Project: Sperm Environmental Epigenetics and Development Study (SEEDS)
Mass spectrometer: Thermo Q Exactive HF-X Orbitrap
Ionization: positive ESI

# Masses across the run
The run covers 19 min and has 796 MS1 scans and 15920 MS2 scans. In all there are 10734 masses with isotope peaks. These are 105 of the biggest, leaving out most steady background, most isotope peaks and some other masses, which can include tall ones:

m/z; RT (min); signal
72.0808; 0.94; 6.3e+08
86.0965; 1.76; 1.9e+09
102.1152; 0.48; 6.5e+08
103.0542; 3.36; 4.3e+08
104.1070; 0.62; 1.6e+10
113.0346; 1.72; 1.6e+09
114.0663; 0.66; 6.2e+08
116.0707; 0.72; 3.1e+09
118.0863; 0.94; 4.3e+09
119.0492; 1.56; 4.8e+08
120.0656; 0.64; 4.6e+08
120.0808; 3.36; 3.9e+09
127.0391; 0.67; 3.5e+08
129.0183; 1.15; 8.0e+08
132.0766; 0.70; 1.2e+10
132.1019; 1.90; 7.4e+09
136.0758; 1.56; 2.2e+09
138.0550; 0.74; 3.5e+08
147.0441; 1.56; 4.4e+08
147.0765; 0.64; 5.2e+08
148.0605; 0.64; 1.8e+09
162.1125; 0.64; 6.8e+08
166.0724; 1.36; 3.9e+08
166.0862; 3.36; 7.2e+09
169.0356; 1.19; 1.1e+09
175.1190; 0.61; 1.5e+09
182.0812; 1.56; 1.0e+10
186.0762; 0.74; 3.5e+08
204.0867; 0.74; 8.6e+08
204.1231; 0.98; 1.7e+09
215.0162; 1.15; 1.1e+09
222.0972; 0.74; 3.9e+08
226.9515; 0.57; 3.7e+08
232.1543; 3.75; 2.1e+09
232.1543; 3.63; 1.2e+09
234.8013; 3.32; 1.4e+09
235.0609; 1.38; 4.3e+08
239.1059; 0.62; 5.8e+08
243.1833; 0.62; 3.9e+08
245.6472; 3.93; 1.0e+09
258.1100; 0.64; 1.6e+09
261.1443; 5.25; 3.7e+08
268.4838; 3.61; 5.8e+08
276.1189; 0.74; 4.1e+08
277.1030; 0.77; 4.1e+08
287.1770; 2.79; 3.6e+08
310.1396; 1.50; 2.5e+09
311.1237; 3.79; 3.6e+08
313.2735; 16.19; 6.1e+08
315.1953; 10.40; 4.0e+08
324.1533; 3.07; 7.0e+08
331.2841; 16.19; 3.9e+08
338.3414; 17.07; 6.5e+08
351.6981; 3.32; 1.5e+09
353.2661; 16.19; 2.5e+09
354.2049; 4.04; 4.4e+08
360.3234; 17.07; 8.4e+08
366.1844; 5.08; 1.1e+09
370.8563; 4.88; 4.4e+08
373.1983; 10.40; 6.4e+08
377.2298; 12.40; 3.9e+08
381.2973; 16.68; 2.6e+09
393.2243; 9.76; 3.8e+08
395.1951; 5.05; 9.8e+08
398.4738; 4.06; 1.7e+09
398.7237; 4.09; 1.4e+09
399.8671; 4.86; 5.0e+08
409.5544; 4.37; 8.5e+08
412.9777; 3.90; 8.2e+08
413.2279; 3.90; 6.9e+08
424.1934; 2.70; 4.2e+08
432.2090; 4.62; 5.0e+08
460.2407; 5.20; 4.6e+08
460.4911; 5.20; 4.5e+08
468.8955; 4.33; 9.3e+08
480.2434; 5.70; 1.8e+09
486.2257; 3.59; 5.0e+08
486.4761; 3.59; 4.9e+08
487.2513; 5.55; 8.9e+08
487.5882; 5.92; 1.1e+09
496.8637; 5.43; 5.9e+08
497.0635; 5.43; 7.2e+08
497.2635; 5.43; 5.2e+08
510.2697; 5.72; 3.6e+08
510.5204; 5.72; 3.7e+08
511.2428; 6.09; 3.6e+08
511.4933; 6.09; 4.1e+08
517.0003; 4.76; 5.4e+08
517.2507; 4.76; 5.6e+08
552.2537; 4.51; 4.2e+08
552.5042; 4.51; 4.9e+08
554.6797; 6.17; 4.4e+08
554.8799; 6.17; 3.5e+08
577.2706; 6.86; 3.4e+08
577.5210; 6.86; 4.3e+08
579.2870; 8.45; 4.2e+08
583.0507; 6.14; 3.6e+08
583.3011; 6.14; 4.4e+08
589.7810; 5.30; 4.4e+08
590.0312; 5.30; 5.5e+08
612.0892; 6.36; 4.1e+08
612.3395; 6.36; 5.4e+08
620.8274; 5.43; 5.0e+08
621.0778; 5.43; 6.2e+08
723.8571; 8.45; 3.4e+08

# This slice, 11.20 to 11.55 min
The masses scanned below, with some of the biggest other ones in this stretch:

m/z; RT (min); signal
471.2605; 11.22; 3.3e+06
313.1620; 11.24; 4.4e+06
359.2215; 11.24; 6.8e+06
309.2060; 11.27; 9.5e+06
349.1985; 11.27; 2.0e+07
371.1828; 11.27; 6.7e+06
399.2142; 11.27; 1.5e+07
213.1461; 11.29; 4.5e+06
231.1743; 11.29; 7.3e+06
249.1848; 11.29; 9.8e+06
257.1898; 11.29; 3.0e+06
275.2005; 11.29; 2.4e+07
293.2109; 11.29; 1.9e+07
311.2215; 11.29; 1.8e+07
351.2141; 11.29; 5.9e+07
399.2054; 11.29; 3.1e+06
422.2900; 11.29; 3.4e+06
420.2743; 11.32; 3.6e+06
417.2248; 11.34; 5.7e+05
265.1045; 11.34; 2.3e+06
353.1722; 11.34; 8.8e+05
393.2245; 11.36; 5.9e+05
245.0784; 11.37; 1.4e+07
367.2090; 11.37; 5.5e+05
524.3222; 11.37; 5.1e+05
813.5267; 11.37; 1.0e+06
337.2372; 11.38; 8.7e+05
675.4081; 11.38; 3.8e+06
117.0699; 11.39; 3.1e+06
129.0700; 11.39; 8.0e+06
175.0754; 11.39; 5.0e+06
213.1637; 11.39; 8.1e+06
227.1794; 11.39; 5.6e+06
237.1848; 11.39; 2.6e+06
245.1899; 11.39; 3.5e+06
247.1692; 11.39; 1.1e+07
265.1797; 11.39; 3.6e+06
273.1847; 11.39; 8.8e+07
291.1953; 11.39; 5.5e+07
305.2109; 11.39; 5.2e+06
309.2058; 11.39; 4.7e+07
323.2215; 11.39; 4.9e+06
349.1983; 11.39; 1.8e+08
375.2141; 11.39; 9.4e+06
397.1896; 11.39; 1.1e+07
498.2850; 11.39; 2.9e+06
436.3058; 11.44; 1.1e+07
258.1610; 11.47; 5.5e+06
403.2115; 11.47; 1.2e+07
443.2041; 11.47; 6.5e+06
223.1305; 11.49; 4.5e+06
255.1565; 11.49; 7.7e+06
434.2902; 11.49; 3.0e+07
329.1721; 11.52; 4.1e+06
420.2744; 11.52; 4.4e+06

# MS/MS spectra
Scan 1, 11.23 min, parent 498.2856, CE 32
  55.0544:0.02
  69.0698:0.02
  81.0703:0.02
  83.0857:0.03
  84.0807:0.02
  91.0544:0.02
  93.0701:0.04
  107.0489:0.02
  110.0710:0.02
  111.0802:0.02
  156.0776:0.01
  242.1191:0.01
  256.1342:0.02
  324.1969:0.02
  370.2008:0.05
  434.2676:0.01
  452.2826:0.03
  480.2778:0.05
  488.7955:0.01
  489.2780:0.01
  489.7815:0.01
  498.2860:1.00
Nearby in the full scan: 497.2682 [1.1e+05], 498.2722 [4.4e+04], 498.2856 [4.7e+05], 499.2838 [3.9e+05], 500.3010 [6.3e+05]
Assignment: Ion formula C29H40NO6+; adduct and structure open. Confidence 0.97.
Annotated peaks:
m/z 55.0544 C4H7+
m/z 69.0698 C5H9+
m/z 81.0703 C6H9+
m/z 83.0857 C6H11+
m/z 84.0807 C5H10N+
m/z 91.0544 C7H7+
m/z 93.0701 C7H9+
m/z 107.0489 C7H7O+
m/z 111.0802 C7H11O+
m/z 256.1342 C16H18NO2+
m/z 324.1969 C21H26NO2+ (loss of C8H14O4)
m/z 370.2008 C22H28NO4+ (loss of C7H12O2)
m/z 434.2676 C25H38O6+•
m/z 498.2860 precursor

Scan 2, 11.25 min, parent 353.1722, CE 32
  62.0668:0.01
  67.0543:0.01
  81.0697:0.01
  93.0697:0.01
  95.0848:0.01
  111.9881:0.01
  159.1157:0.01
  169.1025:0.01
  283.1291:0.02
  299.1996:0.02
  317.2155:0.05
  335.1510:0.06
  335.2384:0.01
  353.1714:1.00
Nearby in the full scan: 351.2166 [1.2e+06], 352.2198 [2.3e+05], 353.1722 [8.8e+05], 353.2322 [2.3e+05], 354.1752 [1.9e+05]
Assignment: Ion formula C20H26NaO4+; adduct and structure open. Another ion of the same compound would help confirm this.

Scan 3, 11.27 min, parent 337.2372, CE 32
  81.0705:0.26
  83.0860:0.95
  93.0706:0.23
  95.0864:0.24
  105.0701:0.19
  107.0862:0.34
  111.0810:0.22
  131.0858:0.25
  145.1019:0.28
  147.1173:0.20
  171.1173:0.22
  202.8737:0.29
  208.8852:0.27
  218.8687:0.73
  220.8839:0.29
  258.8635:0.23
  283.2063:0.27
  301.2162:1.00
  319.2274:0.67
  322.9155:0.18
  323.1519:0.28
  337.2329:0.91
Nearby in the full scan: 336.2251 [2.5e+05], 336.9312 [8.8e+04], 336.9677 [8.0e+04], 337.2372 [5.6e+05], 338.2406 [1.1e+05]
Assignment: Precursor loses H2O to 319.2274, 2 H2O to 301.2162, 3 H2O to 283.2063. Low-mass fragments fit 147.1173 C11H15+, 145.1019 C11H13+, 131.0858 C10H11+, 111.0810 C7H11O+, 107.0862 C8H11+, 105.0701 C8H9+, 83.0860 C6H11+, 81.0705 C6H9+. No confident formula. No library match.

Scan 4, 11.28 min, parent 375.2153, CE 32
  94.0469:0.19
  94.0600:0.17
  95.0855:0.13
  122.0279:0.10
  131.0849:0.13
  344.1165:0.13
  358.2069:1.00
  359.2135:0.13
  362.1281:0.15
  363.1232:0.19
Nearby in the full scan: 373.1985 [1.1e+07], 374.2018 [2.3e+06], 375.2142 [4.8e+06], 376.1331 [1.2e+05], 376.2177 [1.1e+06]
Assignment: Ion formula C20H32NaO5+; adduct and structure open. A better scan would help confirm this. Some main peaks are unassigned, so the spectrum may be mixed.

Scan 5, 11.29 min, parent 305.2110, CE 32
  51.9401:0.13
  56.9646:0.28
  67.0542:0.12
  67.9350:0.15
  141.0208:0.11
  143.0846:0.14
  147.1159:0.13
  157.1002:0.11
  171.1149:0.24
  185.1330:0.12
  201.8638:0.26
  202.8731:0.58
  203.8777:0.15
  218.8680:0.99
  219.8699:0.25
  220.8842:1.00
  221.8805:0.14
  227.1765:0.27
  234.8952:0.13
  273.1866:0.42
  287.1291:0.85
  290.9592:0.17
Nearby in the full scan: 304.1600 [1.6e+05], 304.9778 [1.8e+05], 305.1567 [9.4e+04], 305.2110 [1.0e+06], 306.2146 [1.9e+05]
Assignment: Tentative composition C19H29O3+. A better scan would help confirm this.

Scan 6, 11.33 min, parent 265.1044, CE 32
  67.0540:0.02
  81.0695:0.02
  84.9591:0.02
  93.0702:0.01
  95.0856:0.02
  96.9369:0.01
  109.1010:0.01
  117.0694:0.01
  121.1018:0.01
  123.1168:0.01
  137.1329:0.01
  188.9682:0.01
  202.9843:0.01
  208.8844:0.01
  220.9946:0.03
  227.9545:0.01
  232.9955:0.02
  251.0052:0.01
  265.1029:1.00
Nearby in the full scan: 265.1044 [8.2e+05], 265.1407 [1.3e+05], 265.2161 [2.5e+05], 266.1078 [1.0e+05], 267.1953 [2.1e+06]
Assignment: Low-mass fragments fit 137.1329 C10H17+, 123.1168 C9H15+, 121.1018 C9H13+, 109.1010 C8H13+, 95.0856 C7H11+, 93.0702 C7H9+, 81.0695 C6H9+, 67.0540 C5H7+. No confident formula. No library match.

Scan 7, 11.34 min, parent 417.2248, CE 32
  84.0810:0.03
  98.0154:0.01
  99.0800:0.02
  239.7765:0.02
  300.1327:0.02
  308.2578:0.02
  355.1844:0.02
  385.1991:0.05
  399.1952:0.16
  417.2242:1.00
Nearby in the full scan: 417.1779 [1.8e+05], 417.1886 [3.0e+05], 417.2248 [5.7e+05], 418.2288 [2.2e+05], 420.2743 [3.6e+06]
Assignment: Precursor loses CH4O to 385.1991. Low-mass fragments fit 84.0810 C5H10N+. Often a marker: 84.0810 (lysine or pipecolate immonium); isomers are possible. No confident formula. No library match.

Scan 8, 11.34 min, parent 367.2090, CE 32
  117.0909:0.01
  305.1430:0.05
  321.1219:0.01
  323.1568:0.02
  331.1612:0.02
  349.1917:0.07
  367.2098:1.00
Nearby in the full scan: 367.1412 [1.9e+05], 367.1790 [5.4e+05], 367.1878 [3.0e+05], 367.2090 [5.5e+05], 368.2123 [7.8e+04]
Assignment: Tentative composition C18H32NaO6+. Another ion of the same compound would help confirm this. The spectrum may be mixed.

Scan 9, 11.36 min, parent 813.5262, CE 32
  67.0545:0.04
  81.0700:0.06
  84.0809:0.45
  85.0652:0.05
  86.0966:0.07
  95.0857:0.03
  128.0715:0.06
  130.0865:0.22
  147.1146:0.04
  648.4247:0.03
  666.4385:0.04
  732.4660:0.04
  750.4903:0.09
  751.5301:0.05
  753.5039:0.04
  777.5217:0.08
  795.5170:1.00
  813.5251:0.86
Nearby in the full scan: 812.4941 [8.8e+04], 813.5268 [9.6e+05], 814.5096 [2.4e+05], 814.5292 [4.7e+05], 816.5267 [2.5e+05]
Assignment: Tentative composition C46H73N2O10+. Confidence 0.51.
Annotated peaks:
m/z 67.0545 C5H7+
m/z 81.0700 C6H9+
m/z 84.0809 C5H10N+
m/z 85.0652 C5H9O+
m/z 86.0966 C5H12N+
m/z 128.0715 C6H10NO2+
m/z 130.0865 C6H12NO2+
m/z 795.5170 C46H71N2O9+ (loss of H2O)
m/z 813.5251 precursor

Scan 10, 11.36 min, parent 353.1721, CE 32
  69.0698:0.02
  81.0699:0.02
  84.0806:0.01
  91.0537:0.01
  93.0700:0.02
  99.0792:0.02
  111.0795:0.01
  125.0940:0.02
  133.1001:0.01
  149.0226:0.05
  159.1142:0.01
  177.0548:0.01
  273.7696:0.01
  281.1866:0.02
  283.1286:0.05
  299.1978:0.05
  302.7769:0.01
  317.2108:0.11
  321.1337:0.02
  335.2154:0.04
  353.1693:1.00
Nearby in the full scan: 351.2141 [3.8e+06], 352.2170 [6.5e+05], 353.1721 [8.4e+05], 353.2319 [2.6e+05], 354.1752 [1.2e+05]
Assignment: Low-mass fragments fit 93.0700 C7H9+, 84.0806 C5H10N+, 81.0699 C6H9+, 69.0698 C5H9+. No confident formula. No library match.

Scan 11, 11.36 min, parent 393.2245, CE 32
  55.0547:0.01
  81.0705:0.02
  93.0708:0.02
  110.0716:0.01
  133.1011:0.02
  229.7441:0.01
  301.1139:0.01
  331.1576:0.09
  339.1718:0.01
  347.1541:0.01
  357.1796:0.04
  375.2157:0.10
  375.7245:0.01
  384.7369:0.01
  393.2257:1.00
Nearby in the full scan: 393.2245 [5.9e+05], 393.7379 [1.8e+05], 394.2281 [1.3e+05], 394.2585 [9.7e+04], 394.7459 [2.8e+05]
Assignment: Ion formula C20H34NaO6+; adduct and structure open.

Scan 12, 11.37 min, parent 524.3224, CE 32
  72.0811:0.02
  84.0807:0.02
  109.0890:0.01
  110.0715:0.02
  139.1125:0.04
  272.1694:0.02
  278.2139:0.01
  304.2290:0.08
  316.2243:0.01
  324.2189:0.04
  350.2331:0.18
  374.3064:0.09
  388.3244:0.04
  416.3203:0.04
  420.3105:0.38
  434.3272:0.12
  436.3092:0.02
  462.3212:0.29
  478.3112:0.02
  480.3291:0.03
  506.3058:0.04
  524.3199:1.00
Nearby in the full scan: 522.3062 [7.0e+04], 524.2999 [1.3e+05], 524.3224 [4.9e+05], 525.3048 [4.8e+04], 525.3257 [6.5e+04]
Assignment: Low-mass fragments fit 139.1125 C9H15O+, 84.0807 C5H10N+, 72.0811 C4H10N+. No confident formula. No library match.

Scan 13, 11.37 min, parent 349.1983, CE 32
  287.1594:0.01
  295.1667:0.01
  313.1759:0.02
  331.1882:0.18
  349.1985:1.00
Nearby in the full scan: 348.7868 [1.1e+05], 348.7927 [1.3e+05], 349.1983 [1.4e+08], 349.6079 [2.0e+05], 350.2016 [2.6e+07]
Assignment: Tentative composition C18H30NaO5+. A better scan would help confirm this. Confidence 0.88.
Annotated peaks:
m/z 331.1882 C18H28NaO4+ (loss of H2O)
m/z 349.1985 precursor

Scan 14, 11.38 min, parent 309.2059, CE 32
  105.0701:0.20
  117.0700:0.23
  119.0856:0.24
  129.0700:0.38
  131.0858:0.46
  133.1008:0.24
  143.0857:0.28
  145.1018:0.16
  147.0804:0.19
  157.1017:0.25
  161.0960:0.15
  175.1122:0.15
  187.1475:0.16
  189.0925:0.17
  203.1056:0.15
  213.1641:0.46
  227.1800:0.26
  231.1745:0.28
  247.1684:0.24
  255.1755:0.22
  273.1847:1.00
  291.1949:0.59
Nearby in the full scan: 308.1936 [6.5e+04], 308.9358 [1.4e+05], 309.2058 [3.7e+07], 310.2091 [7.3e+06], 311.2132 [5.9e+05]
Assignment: [M+H-H2O]+ of C18H30O5; probably 2,3-dinor-15-F2t-IsoP, CCCCCC(O)C=CC1C(O)CC(O)C1CC=CCC(=O)O or a near isomer. Confidence 0.82.
Structure candidates for C18H30O5 [M+H-H2O]+, most likely first:
2,3-dinor-15-F2t-IsoP, CCCCCC(O)C=CC1C(O)CC(O)C1CC=CCC(=O)O, p=0.47
something else, p=0.53
Annotated peaks:
m/z 105.0701 C8H9+
m/z 117.0700 C9H9+ (loss of C9H20O4)
m/z 119.0856 C9H11+ (loss of C9H18O4)
m/z 129.0700 C10H9+
m/z 131.0858 C10H11+ (loss of C8H18O4)
m/z 133.1008 C10H13+ (loss of C8H16O4)
m/z 143.0857 C11H11+
m/z 145.1018 C11H13+ (loss of C7H16O4)
m/z 147.0804 C10H11O+ (loss of C8H18O3)
m/z 157.1017 C12H13+
m/z 161.0960 C11H13O+ (loss of C7H16O3)
m/z 175.1122 C12H15O+ (loss of C6H14O3)
m/z 187.1475 C14H19+ (loss of C4H10O4)
m/z 213.1641 C16H21+
m/z 227.1800 C17H23+
m/z 231.1745 C16H23O+ (loss of C2H6O3)
m/z 255.1755 C18H23O+ (loss of 3 H2O)
m/z 273.1847 C18H25O2+ (loss of 2 H2O)
m/z 291.1949 C18H27O3+ (loss of H2O)

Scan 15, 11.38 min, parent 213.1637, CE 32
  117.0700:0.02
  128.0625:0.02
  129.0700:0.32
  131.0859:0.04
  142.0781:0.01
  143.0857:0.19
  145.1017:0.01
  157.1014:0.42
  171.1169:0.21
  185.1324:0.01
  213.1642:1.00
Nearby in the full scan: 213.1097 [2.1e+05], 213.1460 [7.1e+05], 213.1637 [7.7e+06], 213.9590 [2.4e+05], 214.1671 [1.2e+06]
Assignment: Appears at about the same time as scan 14, which has this ion among its fragments, so it may be a piece broken off in the ion source. From this scan alone: Ion formula C16H21+; adduct and structure open. A better scan would help confirm this. Confidence 0.98.
Annotated peaks:
m/z 117.0700 C9H9+ (loss of C7H12)
m/z 129.0700 C10H9+ (loss of C6H12)
m/z 131.0859 C10H11+ (loss of C6H10)
m/z 143.0857 C11H11+ (loss of C5H10)
m/z 157.1014 C12H13+ (loss of C4H8)
m/z 171.1169 C13H15+ (loss of C3H6)
m/z 213.1642 precursor

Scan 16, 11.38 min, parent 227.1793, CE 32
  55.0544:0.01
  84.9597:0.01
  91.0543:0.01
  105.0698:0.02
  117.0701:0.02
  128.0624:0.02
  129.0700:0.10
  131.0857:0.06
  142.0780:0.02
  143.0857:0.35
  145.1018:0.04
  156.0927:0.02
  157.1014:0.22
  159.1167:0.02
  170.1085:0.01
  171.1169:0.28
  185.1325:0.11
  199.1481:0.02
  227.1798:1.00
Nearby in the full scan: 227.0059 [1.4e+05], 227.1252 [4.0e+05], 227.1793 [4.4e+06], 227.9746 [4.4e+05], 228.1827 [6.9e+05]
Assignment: Appears at about the same time as scan 14, whose fragments include this mass, so it may be a piece formed before the scan. Without that clue: Ion formula C17H23+; adduct and structure open. Confidence 0.99.
Annotated peaks:
m/z 105.0698 C8H9+ (loss of C9H14)
m/z 117.0701 C9H9+ (loss of C8H14)
m/z 129.0700 C10H9+ (loss of C7H14)
m/z 131.0857 C10H11+ (loss of C7H12)
m/z 143.0857 C11H11+ (loss of C6H12)
m/z 145.1018 C11H13+ (loss of C6H10)
m/z 157.1014 C12H13+ (loss of C5H10)
m/z 159.1167 C12H15+ (loss of C5H8)
m/z 171.1169 C13H15+ (loss of C4H8)
m/z 185.1325 C14H17+ (loss of C3H6)
m/z 199.1481 C15H19+ (loss of C2H4)
m/z 227.1798 precursor

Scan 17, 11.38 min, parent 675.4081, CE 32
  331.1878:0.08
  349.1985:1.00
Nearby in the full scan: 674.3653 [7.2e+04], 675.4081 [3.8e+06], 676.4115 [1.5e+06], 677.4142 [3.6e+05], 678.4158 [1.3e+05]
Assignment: Ion formula C36H60NaO10+; adduct and structure open. Confidence 0.94.
Annotated peaks:
m/z 331.1878 C18H28NaO4+
m/z 349.1985 C18H30NaO5+

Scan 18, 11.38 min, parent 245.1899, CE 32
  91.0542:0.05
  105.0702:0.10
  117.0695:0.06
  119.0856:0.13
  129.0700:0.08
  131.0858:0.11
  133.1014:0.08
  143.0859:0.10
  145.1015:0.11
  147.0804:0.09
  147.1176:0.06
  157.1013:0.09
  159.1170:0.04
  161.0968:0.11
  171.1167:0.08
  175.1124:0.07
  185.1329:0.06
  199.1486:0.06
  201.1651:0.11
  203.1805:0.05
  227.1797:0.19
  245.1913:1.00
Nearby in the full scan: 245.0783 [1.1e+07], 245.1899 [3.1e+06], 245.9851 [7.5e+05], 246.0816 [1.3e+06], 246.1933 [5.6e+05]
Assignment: Ion formula C17H25O+; adduct and structure open. Confidence 1.00.
Annotated peaks:
m/z 91.0542 C7H7+ (loss of C10H18O)
m/z 105.0702 C8H9+ (loss of C9H16O)
m/z 117.0695 C9H9+ (loss of C8H16O)
m/z 119.0856 C9H11+ (loss of C8H14O)
m/z 129.0700 C10H9+ (loss of C7H16O)
m/z 131.0858 C10H11+ (loss of C7H14O)
m/z 133.1014 C10H13+ (loss of C7H12O)
m/z 143.0859 C11H11+ (loss of C6H14O)
m/z 145.1015 C11H13+ (loss of C6H12O)
m/z 147.0804 C10H11O+ (loss of C7H14)
m/z 147.1176 C11H15+ (loss of C6H10O)
m/z 157.1013 C12H13+ (loss of C5H12O)
m/z 159.1170 C12H15+ (loss of C5H10O)
m/z 161.0968 C11H13O+ (loss of C6H12)
m/z 171.1167 C13H15+ (loss of C4H10O)
m/z 175.1124 C12H15O+ (loss of C5H10)
m/z 185.1329 C14H17+ (loss of C3H8O)
m/z 199.1486 C15H19+ (loss of C2H6O)
m/z 203.1805 C15H23+ (loss of C2H2O)
m/z 227.1797 C17H23+ (loss of H2O)
m/z 245.1913 precursor

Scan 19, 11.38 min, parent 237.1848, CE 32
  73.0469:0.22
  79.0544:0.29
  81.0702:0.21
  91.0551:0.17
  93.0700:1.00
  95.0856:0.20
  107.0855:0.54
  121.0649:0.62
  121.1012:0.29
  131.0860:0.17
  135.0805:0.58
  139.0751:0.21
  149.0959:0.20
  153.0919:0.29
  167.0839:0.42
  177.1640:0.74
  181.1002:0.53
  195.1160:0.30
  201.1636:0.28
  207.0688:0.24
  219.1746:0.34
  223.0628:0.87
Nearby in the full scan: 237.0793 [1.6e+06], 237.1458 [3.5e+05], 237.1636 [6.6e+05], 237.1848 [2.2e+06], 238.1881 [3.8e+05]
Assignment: Ion formula C15H25O2+; adduct and structure open. Confidence 1.00.
Annotated peaks:
m/z 79.0544 C6H7+ (loss of C9H18O2)
m/z 81.0702 C6H9+ (loss of C9H16O2)
m/z 91.0551 C7H7+ (loss of C8H18O2)
m/z 93.0700 C7H9+ (loss of C8H16O2)
m/z 95.0856 C7H11+ (loss of C8H14O2)
m/z 107.0855 C8H11+ (loss of C7H14O2)
m/z 121.0649 C8H9O+ (loss of C7H16O)
m/z 121.1012 C9H13+ (loss of C6H12O2)
m/z 135.0805 C9H11O+ (loss of C6H14O)
m/z 139.0751 C8H11O2+ (loss of C7H14)
m/z 149.0959 C10H13O+ (loss of C5H12O)
m/z 153.0919 C9H13O2+ (loss of C6H12)
m/z 177.1640 C13H21+ (loss of C2H4O2)
m/z 201.1636 C15H21+ (loss of 2 H2O)
m/z 219.1746 C15H23O+ (loss of H2O)

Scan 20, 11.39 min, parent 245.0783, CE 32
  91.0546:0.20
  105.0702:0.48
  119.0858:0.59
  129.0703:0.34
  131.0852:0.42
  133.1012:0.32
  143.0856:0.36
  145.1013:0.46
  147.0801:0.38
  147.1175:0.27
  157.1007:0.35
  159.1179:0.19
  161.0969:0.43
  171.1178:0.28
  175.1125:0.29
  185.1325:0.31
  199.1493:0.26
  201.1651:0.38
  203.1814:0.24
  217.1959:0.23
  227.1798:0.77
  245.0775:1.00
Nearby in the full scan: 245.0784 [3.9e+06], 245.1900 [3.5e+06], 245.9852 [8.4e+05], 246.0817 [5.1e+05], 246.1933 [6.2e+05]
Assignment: Tentative composition C12H14NaO4+. Confidence 0.59.
Annotated peaks:
m/z 91.0546 C7H7+ (loss of C5H7NaO4)
m/z 105.0702 C8H9+ (loss of C4H5NaO4)
m/z 119.0858 C9H11+ (loss of C3H3NaO4)
m/z 129.0703 C10H9+ (loss of C2H5NaO4)
m/z 131.0852 C10H11+ (loss of C2H3NaO4)
m/z 133.1012 C10H13+ (loss of C2HNaO4)
m/z 143.0856 C11H11+ (loss of CH3NaO4)
m/z 147.0801 C10H11O+ (loss of C2H3NaO3)
m/z 161.0969 C11H13O+ (loss of CHNaO3)
m/z 245.0775 precursor

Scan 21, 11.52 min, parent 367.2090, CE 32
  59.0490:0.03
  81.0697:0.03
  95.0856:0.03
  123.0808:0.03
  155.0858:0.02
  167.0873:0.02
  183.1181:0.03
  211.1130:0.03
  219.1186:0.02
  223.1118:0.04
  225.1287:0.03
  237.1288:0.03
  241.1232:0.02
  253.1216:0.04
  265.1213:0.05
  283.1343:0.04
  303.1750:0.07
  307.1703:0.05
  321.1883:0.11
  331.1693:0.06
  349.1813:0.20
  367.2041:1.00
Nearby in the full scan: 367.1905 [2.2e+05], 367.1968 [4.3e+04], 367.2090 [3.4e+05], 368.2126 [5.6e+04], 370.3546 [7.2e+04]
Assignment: Low-mass fragments fit 155.0858 C12H11+, 123.0808 C8H11O+, 95.0856 C7H11+, 81.0697 C6H9+, 59.0490 C3H7O+. No confident formula. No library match.

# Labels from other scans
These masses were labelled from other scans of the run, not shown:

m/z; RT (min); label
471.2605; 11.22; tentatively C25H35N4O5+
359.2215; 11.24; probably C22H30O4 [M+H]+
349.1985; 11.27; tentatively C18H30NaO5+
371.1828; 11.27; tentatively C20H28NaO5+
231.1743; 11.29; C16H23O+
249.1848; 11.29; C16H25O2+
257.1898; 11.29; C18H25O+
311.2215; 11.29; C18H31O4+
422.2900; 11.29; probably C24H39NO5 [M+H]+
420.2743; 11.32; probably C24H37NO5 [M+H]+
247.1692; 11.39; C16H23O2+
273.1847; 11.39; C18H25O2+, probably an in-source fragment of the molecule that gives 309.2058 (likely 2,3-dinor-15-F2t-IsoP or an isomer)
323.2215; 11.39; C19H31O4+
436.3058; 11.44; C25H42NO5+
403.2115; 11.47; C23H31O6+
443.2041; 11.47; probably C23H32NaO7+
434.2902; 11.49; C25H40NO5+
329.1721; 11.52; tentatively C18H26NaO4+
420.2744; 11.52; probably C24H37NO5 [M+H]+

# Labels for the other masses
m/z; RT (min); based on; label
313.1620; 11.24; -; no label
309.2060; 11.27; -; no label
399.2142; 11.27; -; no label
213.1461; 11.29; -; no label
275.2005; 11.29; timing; probably [M+H-2H2O]+ of the molecule that gives 311.2215 (C18H30O4)
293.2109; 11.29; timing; probably [M+H-H2O]+ of the molecule that gives 311.2215 (C18H30O4)
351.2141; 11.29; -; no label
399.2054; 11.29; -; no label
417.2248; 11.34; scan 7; no label
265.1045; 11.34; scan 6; no label
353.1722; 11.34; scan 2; probably C20H26NaO4+
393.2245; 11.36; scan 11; probably C20H34NaO6+
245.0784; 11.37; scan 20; tentatively C12H14NaO4+
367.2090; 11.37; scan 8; tentatively C18H32NaO6+ (the spectrum may be mixed)
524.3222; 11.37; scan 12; no label
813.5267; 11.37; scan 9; tentatively C46H73N2O10+
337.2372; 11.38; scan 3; no label
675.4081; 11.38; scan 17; C36H60NaO10+
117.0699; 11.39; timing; probably an in-source fragment of the molecule that gives 309.2058 (likely 2,3-dinor-15-F2t-IsoP or an isomer)
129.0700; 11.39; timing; probably an in-source fragment of the molecule that gives 309.2058 (likely 2,3-dinor-15-F2t-IsoP or an isomer)
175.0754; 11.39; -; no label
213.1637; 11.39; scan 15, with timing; C16H21+, probably an in-source fragment of the molecule that gives 309.2058 (likely 2,3-dinor-15-F2t-IsoP or an isomer)
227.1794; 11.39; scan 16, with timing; C17H23+, probably an in-source fragment of the molecule that gives 309.2058 (likely 2,3-dinor-15-F2t-IsoP or an isomer)
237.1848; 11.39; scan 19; C15H25O2+
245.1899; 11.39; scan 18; C17H25O+
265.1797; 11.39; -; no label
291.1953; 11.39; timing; probably [M+H-2H2O]+ of the molecule that gives 309.2058 (likely 2,3-dinor-15-F2t-IsoP or an isomer)
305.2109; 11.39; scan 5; tentatively C19H29O3+
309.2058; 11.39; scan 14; likely 2,3-dinor-15-F2t-IsoP or an isomer, C18H30O5 [M+H-H2O]+
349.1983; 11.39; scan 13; tentatively C18H30NaO5+
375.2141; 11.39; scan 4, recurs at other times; probably C20H32NaO5+ (the spectrum may be mixed) (perhaps background, or a peak's tail)
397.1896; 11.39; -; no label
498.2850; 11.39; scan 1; C29H40NO6+
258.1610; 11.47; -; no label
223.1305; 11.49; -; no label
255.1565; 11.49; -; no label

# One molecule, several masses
- At 11.29 min, 3 masses probably come from one molecule, C18H30O4: 311.2215 [M+H]+, 293.2109 [M+H-H2O]+ and 275.2005 [M+H-2H2O]+.
- At 11.39 min, 7 masses probably come from one molecule, likely 2,3-dinor-15-F2t-IsoP or an isomer (C18H30O5): 309.2058 [M+H-H2O]+, 291.1953 [M+H-2H2O]+, 117.0699 fragment, 129.0700 fragment, 213.1637 fragment, 227.1794 fragment and 273.1847 fragment.